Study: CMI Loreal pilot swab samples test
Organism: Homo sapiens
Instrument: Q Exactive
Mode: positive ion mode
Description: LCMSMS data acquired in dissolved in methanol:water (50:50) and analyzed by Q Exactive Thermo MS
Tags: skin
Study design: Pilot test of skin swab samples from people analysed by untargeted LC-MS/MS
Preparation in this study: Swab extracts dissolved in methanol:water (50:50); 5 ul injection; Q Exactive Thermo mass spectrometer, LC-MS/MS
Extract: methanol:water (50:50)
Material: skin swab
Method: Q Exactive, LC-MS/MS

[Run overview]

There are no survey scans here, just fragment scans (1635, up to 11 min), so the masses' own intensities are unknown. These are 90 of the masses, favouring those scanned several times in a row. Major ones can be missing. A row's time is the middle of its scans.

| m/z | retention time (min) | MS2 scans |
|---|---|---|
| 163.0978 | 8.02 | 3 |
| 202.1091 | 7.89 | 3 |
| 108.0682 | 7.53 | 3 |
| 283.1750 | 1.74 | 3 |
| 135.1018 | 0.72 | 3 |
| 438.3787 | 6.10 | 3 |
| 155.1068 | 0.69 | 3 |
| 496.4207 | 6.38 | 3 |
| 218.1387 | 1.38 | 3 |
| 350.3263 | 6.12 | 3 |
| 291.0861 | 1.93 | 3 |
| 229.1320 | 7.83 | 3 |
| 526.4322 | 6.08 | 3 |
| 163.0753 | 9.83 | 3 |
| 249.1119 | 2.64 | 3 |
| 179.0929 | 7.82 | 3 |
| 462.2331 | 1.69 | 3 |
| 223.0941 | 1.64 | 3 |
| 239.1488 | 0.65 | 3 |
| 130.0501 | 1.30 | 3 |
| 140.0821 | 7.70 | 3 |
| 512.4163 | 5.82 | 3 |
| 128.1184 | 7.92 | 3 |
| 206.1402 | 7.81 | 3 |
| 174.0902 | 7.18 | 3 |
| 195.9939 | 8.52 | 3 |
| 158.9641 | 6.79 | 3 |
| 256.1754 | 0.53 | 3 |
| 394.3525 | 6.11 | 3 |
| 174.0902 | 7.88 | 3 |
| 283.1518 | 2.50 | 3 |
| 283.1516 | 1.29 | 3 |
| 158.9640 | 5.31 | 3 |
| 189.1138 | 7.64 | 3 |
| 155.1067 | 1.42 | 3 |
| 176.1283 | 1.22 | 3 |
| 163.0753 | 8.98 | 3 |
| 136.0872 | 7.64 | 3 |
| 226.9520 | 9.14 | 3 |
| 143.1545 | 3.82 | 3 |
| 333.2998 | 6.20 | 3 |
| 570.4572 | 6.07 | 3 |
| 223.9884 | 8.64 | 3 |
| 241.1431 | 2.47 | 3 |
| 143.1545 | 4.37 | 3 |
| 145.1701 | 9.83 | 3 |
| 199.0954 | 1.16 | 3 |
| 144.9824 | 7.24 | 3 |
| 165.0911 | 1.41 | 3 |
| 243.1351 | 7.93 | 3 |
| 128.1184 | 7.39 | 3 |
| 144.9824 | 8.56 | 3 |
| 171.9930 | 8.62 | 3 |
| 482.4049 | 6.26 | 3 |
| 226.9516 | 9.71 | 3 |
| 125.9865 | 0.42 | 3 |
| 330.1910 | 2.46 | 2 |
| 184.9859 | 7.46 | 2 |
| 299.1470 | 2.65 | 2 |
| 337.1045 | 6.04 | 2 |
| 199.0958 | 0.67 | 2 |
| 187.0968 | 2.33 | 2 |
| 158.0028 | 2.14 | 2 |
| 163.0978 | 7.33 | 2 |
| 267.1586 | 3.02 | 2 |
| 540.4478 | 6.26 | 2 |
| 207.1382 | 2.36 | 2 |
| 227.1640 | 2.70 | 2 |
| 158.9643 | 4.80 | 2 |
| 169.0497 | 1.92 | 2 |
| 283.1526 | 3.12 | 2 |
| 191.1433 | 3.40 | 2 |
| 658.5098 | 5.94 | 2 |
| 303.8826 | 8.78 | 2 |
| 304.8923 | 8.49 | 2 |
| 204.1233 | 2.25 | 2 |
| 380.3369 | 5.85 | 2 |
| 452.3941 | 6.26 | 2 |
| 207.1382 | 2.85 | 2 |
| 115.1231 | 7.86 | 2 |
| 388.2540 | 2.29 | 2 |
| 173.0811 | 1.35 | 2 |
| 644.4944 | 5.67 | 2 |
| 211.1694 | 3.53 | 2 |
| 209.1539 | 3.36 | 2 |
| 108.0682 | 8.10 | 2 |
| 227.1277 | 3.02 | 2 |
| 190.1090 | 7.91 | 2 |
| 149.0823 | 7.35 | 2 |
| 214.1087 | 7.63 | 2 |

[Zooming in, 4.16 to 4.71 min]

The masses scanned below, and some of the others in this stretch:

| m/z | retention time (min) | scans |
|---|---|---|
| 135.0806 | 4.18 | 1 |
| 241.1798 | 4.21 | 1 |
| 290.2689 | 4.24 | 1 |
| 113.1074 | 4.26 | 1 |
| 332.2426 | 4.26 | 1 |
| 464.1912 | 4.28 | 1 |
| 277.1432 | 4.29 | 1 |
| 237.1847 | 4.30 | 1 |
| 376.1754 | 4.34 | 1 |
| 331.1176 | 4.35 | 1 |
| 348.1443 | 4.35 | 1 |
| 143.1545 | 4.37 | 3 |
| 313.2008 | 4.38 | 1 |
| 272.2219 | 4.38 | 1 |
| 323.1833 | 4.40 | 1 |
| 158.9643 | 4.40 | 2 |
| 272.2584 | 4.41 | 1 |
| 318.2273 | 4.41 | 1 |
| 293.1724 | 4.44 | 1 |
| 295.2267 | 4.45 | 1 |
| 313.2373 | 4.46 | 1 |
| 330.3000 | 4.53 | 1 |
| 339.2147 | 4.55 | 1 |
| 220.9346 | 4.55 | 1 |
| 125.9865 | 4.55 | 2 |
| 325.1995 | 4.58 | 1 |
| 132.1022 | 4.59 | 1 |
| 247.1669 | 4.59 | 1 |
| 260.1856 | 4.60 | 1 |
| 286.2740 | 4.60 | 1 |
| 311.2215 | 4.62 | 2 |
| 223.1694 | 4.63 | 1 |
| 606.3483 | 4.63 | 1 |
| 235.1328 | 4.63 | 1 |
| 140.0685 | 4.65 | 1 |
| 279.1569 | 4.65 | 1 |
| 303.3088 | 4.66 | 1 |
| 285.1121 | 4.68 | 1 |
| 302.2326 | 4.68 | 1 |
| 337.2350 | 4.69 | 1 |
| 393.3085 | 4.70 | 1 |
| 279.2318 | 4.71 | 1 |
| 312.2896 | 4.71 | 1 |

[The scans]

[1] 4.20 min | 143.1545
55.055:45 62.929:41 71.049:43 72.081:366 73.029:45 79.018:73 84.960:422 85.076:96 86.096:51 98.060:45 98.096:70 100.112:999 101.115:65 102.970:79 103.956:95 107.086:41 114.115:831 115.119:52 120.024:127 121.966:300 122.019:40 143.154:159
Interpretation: C8H19N2+; most likely C8H18N2 as [M+H]+. No structure assigned. Confidence 0.73.
Annotated peaks:
55.055 = C4H7+ loss of C4H12N2
72.081 = C4H10N+ loss of C4H9N
85.076 = C4H9N2+ loss of C4H10
86.096 = C5H12N+ loss of C3H7N
98.096 = C6H12N+ loss of C2H7N
100.112 = C6H14N+ loss of C2H5N
143.154 = C8H19N2+ (precursor)

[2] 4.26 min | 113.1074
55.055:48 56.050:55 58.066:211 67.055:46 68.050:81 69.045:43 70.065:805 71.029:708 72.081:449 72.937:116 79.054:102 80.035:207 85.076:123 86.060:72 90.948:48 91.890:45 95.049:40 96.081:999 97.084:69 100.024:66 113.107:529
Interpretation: The ion is C6H13N2+. Confidence 1.00.
Annotated peaks:
55.055 = C4H7+ loss of C2H6N2
56.050 = C3H6N+ loss of C3H7N
58.066 = C3H8N+ loss of C3H5N
67.055 = C5H7+ loss of CH6N2
68.050 = C4H6N+ loss of C2H7N
69.045 = C3H5N2+ loss of C3H8
70.065 = C4H8N+ loss of C2H5N
72.081 = C4H10N+ loss of C2H3N
85.076 = C4H9N2+ loss of C2H4
96.081 = C6H10N+ loss of NH3
113.107 = C6H13N2+ (precursor)

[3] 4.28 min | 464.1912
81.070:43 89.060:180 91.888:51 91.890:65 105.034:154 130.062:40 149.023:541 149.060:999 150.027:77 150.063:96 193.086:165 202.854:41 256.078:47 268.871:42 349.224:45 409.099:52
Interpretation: C23H30NO9+; most likely C23H26O9 as [M+NH4]+. No structure assigned. Confidence 0.97. Class: Benzene and substituted derivatives.
Annotated peaks:
81.070 = C6H9+
89.060 = C4H9O2+
105.034 = C7H5O+
149.023 = C8H5O3+
149.060 = C9H9O2+
193.086 = C11H13O3+
Structure candidates for C23H26O9 [M+NH4]+, most likely first:
0.23 O=C(OCCOCCOC(=O)c1ccccc1C(=O)OCCOCCO)c1ccccc1 (in silico)
0.77 none of these

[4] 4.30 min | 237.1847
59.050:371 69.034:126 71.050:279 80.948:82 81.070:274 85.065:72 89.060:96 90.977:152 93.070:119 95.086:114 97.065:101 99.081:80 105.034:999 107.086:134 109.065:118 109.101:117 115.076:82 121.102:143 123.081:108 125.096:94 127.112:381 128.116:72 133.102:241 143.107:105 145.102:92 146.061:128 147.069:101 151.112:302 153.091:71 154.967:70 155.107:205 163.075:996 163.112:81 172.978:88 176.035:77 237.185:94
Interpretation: C15H25O2+; most likely C15H24O2 as [M+H]+. No structure assigned. Confidence 0.93.
Annotated peaks:
59.050 = C3H7O+ loss of C12H18O
69.034 = C4H5O+ loss of C11H20O
71.050 = C4H7O+ loss of C11H18O
81.070 = C6H9+ loss of C9H16O2
85.065 = C5H9O+ loss of C10H16O
93.070 = C7H9+ loss of C8H16O2
95.086 = C7H11+ loss of C8H14O2
97.065 = C6H9O+ loss of C9H16O
99.081 = C6H11O+ loss of C9H14O
105.034 = C7H5O+
107.086 = C8H11+ loss of C7H14O2
109.065 = C7H9O+ loss of C8H16O
109.101 = C8H13+ loss of C7H12O2
115.076 = C6H11O2+ loss of C9H14
121.102 = C9H13+ loss of C6H12O2
123.081 = C8H11O+ loss of C7H14O
125.096 = C8H13O+ loss of C7H12O
127.112 = C8H15O+ loss of C7H10O
133.102 = C10H13+ loss of C5H12O2
143.107 = C8H15O2+ loss of C7H10
151.112 = C10H15O+ loss of C5H10O
153.091 = C9H13O2+ loss of C6H12
155.107 = C9H15O2+ loss of C6H10
163.112 = C11H15O+ loss of C4H10O
237.185 = C15H25O2+ (precursor)

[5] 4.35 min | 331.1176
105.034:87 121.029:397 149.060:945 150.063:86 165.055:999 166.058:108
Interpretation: C18H19O6+; most likely C18H18O6 as [M+H]+. No structure assigned. Confidence 0.98. Class: Benzene and substituted derivatives.
Annotated peaks:
105.034 = C7H5O+
121.029 = C7H5O2+
149.060 = C9H9O2+ loss of C9H10O4
165.055 = C9H9O3+ loss of C9H10O3
Structure candidates for C18H18O6 [M+H]+, most likely first:
0.15 O=C(OCCOCCOC(=O)c1ccc(O)cc1)c1ccccc1 (in silico)
0.03 O=C(OCCOCCOC(=O)c1ccccc1O)c1ccccc1 (in silico)
0.82 none of these

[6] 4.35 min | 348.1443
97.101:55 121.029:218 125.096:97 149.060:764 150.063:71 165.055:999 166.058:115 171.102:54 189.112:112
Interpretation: Comes out with scan 5, and together they fit one molecule, C18H18O6, as [M+H]+ there and [M+NH4]+ here. That would make the ion C18H22NO6+.
Annotated peaks:
97.101 = C7H13+
121.029 = C7H5O2+
125.096 = C8H13O+
149.060 = C9H9O2+ loss of C9H13NO4
165.055 = C9H9O3+ loss of C9H13NO3
171.102 = C9H15O3+ loss of C9H7NO3
189.112 = C9H17O4+ loss of C9H5NO2
Structure candidates for C18H18O6 [M+NH4]+, most likely first:
0.06 O=C(OCCOCCOC(=O)c1ccc(O)cc1)c1ccccc1 (in silico)
0.04 O=C(OCCOCCOC(=O)c1ccccc1O)c1ccccc1 (in silico)
0.90 none of these

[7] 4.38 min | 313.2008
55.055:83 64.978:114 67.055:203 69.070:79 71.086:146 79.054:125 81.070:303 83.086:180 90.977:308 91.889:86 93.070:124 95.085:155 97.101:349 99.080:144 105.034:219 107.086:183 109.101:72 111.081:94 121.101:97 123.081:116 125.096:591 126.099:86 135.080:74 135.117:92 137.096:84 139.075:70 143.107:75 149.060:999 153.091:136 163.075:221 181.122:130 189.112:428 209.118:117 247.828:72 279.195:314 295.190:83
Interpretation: Tentative composition C17H29O5+. Confidence 0.89.
Annotated peaks:
55.055 = C4H7+
67.055 = C5H7+
69.070 = C5H9+
71.086 = C5H11+
79.054 = C6H7+
81.070 = C6H9+
83.086 = C6H11+
93.070 = C7H9+
95.085 = C7H11+
97.101 = C7H13+
99.080 = C6H11O+
105.034 = C7H5O+
107.086 = C8H11+
109.101 = C8H13+
111.081 = C7H11O+
121.101 = C9H13+ loss of C8H16O5
123.081 = C8H11O+ loss of C9H18O4
125.096 = C8H13O+ loss of C9H16O4
135.080 = C9H11O+ loss of C8H18O4
135.117 = C10H15+ loss of C7H14O5
137.096 = C9H13O+ loss of C8H16O4
139.075 = C8H11O2+ loss of C9H18O3
143.107 = C8H15O2+ loss of C9H14O3
149.060 = C9H9O2+
153.091 = C9H13O2+ loss of C8H16O3
163.075 = C10H11O2+
181.122 = C11H17O2+ loss of C6H12O3
189.112 = C9H17O4+ loss of C8H12O
209.118 = C12H17O3+ loss of C5H12O2
295.190 = C17H27O4+ loss of H2O

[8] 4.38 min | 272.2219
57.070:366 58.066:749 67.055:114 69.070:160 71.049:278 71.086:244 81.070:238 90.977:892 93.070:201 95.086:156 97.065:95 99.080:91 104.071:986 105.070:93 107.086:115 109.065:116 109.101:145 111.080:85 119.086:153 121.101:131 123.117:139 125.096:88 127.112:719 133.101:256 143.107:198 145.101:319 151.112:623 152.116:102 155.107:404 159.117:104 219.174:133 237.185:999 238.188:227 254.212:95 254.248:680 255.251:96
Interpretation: The ion is C15H30NO3+. Confidence 1.00.
Annotated peaks:
57.070 = C4H9+
67.055 = C5H7+
69.070 = C5H9+
71.049 = C4H7O+
71.086 = C5H11+
81.070 = C6H9+ loss of C9H21NO3
93.070 = C7H9+
95.086 = C7H11+ loss of C8H19NO3
97.065 = C6H9O+ loss of C9H21NO2
99.080 = C6H11O+ loss of C9H19NO2
105.070 = C8H9+
107.086 = C8H11+
109.065 = C7H9O+
109.101 = C8H13+ loss of C7H17NO3
111.080 = C7H11O+ loss of C8H19NO2
119.086 = C9H11+
121.101 = C9H13+
123.117 = C9H15+ loss of C6H15NO3
125.096 = C8H13O+ loss of C7H17NO2
127.112 = C8H15O+ loss of C7H15NO2
133.101 = C10H13+
143.107 = C8H15O2+ loss of C7H15NO
145.101 = C11H13+
155.107 = C9H15O2+ loss of C6H15NO
159.117 = C12H15+
219.174 = C15H23O+ loss of 2 H2O + NH3
237.185 = C15H25O2+ loss of H2O + NH3
254.212 = C15H28NO2+ loss of H2O

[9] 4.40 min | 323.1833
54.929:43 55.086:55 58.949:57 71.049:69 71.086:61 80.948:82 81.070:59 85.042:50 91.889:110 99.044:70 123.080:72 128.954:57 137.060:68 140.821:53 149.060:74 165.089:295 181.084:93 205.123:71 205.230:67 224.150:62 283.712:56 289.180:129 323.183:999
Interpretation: C16H28NaO5+; most likely C16H28O5 as [M+Na]+. No structure assigned. This ion alone may not settle the call. Confidence 0.92.
Annotated peaks:
71.049 = C4H7O+
71.086 = C5H11+
81.070 = C6H9+
99.044 = C5H7O2+
123.080 = C8H11O+
137.060 = C8H9O2+
149.060 = C9H9O2+
165.089 = C8H14NaO2+ loss of C8H14O3
181.084 = C8H14NaO3+ loss of C8H14O2
205.123 = C13H17O2+
323.183 = C16H28NaO5+ (precursor)

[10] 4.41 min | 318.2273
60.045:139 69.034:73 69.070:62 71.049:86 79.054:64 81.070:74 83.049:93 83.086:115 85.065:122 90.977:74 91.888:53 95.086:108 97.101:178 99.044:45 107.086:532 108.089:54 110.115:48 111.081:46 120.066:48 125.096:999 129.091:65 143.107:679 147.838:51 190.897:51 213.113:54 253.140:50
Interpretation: Appears at about the same time as scan 9, and the two masses fit one molecule, C16H28O5, as [M+Na]+ there and [M+NH4]+ here. The ion is then C16H32NO5+.
Annotated peaks:
69.034 = C4H5O+
69.070 = C5H9+
71.049 = C4H7O+
79.054 = C6H7+
81.070 = C6H9+
83.049 = C5H7O+
83.086 = C6H11+
85.065 = C5H9O+
95.086 = C7H11+
97.101 = C7H13+
99.044 = C5H7O2+
107.086 = C8H11+
111.081 = C7H11O+
125.096 = C8H13O+ loss of C8H19NO4
129.091 = C7H13O2+ loss of C9H19NO3
143.107 = C8H15O2+ loss of C8H17NO3

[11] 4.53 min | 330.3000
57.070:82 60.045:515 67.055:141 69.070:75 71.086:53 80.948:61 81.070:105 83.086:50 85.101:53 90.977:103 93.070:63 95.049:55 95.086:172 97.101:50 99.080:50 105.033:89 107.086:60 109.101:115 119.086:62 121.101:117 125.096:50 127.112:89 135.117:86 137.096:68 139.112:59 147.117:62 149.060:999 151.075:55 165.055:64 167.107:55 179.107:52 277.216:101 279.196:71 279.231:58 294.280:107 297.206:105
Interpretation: C19H40NO3+; most likely C19H39NO3 as [M+H]+. No structure assigned.

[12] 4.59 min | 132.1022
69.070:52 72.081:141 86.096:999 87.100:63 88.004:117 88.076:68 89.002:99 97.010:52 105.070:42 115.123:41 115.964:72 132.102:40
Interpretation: C6H14NO2+; most likely C6H13NO2 as [M+H]+. No structure assigned. Confidence 0.97. Class: Carboxylic acids and derivatives.
Annotated peaks:
69.070 = C5H9+ loss of CH5NO2
72.081 = C4H10N+ loss of C2H4O2
86.096 = C5H12N+ loss of CH2O2
88.076 = C4H10NO+ loss of C2H4O
132.102 = C6H14NO2+ (precursor)
Structure candidates for C6H13NO2 [M+H]+, most likely first:
0.45 Leucine, CC(C)CC(N)C(=O)O
0.05 Isoleucine, CCC(C)C(N)C(=O)O
0.50 none of these

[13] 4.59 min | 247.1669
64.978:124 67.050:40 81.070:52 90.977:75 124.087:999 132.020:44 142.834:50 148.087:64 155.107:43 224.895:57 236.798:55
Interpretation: The ion is C12H19N6+. Confidence 0.92.
Annotated peaks:
81.070 = C6H9+ loss of C6H10N6
124.087 = C6H10N3+ loss of C6H9N3
148.087 = C8H10N3+ loss of C4H9N3

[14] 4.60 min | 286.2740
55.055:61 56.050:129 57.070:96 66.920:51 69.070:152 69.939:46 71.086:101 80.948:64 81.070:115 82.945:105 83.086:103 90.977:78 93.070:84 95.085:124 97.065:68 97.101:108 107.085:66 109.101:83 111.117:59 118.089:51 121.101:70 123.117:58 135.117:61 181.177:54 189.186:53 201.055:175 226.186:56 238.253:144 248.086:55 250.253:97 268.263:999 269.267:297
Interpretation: C17H36NO2+; most likely C17H35NO2 as [M+H]+. No structure assigned. Confidence 0.92.
Annotated peaks:
55.055 = C4H7+
56.050 = C3H6N+
57.070 = C4H9+
69.070 = C5H9+
71.086 = C5H11+
81.070 = C6H9+
83.086 = C6H11+
93.070 = C7H9+
95.085 = C7H11+
97.065 = C6H9O+
97.101 = C7H13+ loss of C10H23NO2
107.085 = C8H11+
109.101 = C8H13+
111.117 = C8H15+ loss of C9H21NO2
121.101 = C9H13+
123.117 = C9H15+
135.117 = C10H15+
189.186 = C11H25O2+ loss of C6H11N
238.253 = C16H32N+ loss of CH4O2
250.253 = C17H32N+ loss of 2 H2O
268.263 = C17H34NO+ loss of H2O

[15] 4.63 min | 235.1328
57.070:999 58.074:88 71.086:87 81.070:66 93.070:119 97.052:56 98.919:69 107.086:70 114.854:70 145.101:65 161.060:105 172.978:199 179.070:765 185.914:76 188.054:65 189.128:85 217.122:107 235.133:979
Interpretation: The ion is C14H19O3+. Confidence 1.00.
Annotated peaks:
57.070 = C4H9+ loss of C10H10O3
71.086 = C5H11+ loss of C9H8O3
81.070 = C6H9+ loss of C8H10O3
93.070 = C7H9+ loss of C7H10O3
107.086 = C8H11+ loss of C6H8O3
145.101 = C11H13+ loss of C3H6O3
161.060 = C10H9O2+ loss of C4H10O
179.070 = C10H11O3+ loss of C4H8
189.128 = C13H17O+ loss of CH2O2
217.122 = C14H17O2+ loss of H2O
235.133 = C14H19O3+ (precursor)

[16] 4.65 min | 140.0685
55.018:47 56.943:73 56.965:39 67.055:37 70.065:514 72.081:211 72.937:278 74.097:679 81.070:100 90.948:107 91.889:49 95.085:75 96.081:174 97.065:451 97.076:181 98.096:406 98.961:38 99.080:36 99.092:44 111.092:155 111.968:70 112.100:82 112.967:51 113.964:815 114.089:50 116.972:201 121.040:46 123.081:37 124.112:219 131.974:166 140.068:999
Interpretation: Low-mass fragments fit 72.081 C4H10N+, 70.065 C4H8N+. No formula scored well. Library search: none.

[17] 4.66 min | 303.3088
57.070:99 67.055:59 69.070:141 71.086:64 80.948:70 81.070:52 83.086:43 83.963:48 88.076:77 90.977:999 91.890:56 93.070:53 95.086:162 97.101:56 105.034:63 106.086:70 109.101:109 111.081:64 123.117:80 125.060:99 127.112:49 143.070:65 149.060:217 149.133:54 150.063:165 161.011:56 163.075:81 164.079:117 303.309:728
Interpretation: The ion is C18H40NO2+. What was isolated is the M+1 isotope of that ion.

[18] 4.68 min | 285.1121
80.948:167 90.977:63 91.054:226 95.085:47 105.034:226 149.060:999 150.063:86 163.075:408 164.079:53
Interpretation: C17H17O4+; most likely C17H16O4 as [M+H]+. No structure assigned. Confidence 0.97. Class: Benzene and substituted derivatives.
Annotated peaks:
91.054 = C7H7+ loss of C10H10O4
95.085 = C7H11+ loss of C10H6O4
105.034 = C7H5O+ loss of C10H12O3
149.060 = C9H9O2+ loss of C8H8O2
163.075 = C10H11O2+ loss of C7H6O2
Structure candidates for C17H16O4 [M+H]+, most likely first:
0.51 2-(2-phenylacetyl)oxyethyl benzoate, O=C(Cc1ccccc1)OCCOC(=O)c1ccccc1
0.49 none of these

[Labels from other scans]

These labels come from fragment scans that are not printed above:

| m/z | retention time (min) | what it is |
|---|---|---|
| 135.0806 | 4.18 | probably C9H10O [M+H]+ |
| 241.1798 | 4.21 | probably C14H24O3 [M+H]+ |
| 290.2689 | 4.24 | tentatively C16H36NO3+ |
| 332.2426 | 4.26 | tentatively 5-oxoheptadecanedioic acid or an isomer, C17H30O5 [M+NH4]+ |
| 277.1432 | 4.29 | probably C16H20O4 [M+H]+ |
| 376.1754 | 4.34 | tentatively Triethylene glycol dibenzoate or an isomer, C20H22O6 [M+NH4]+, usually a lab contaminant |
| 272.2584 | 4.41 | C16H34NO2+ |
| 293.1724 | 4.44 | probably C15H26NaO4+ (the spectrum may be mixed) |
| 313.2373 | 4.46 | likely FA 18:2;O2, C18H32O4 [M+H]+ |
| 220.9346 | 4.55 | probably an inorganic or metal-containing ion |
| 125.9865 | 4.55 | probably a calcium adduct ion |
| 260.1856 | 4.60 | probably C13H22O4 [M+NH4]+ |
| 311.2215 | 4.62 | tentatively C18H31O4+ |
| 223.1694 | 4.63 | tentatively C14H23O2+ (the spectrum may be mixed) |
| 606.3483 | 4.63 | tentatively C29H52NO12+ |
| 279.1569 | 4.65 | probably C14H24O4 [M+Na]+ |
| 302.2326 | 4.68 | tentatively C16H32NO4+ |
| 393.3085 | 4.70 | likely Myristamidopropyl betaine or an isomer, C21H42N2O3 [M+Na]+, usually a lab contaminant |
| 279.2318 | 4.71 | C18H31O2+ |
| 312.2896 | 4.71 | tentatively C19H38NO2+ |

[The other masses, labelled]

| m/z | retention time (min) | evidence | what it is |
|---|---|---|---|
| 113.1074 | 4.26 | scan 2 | C6H13N2+ |
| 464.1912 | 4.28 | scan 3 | probably C23H26O9 [M+NH4]+ |
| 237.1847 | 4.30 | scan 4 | probably C15H24O2 [M+H]+ |
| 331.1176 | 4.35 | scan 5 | probably C18H18O6 [M+H]+ |
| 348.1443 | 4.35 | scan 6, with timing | probably [M+NH4]+ of the molecule that gives 331.1176 (C18H18O6) |
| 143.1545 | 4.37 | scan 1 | probably C8H18N2 [M+H]+ |
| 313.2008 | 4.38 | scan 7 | tentatively C17H29O5+ |
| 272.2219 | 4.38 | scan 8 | C15H30NO3+ |
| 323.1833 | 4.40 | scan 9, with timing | probably [M+Na]+ of the molecule that gives 318.2273 (C16H28O5) |
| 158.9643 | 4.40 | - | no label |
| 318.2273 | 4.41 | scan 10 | probably C16H28O5 [M+NH4]+ |
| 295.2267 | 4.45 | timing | probably [M+H-H2O]+ of the molecule that gives 313.2373 (likely FA 18:2;O2) |
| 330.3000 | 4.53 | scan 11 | probably C19H39NO3 [M+H]+ |
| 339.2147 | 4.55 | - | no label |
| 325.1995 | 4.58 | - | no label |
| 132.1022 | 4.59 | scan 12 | probably C6H13NO2 [M+H]+ |
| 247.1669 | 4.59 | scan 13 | C12H19N6+ |
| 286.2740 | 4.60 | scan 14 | probably C17H35NO2 [M+H]+ |
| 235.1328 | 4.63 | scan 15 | C14H19O3+ |
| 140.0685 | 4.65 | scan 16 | no label |
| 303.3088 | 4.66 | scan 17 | perhaps an isotope peak of C18H40NO2+ |
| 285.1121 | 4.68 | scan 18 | probably C17H16O4 [M+H]+ |
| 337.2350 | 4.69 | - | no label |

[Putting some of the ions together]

- At 4.35 min, 2 masses probably come from one molecule, C18H18O6: 331.1176 [M+H]+ and 348.1443 [M+NH4]+.
- At 4.41 min, 2 masses probably come from one molecule, C16H28O5: 318.2273 [M+NH4]+ and 323.1833 [M+Na]+.
- At 4.46 min, 2 masses probably come from one molecule, likely FA 18:2;O2 (C18H32O4): 313.2373 [M+H]+ and 295.2267 [M+H-H2O]+.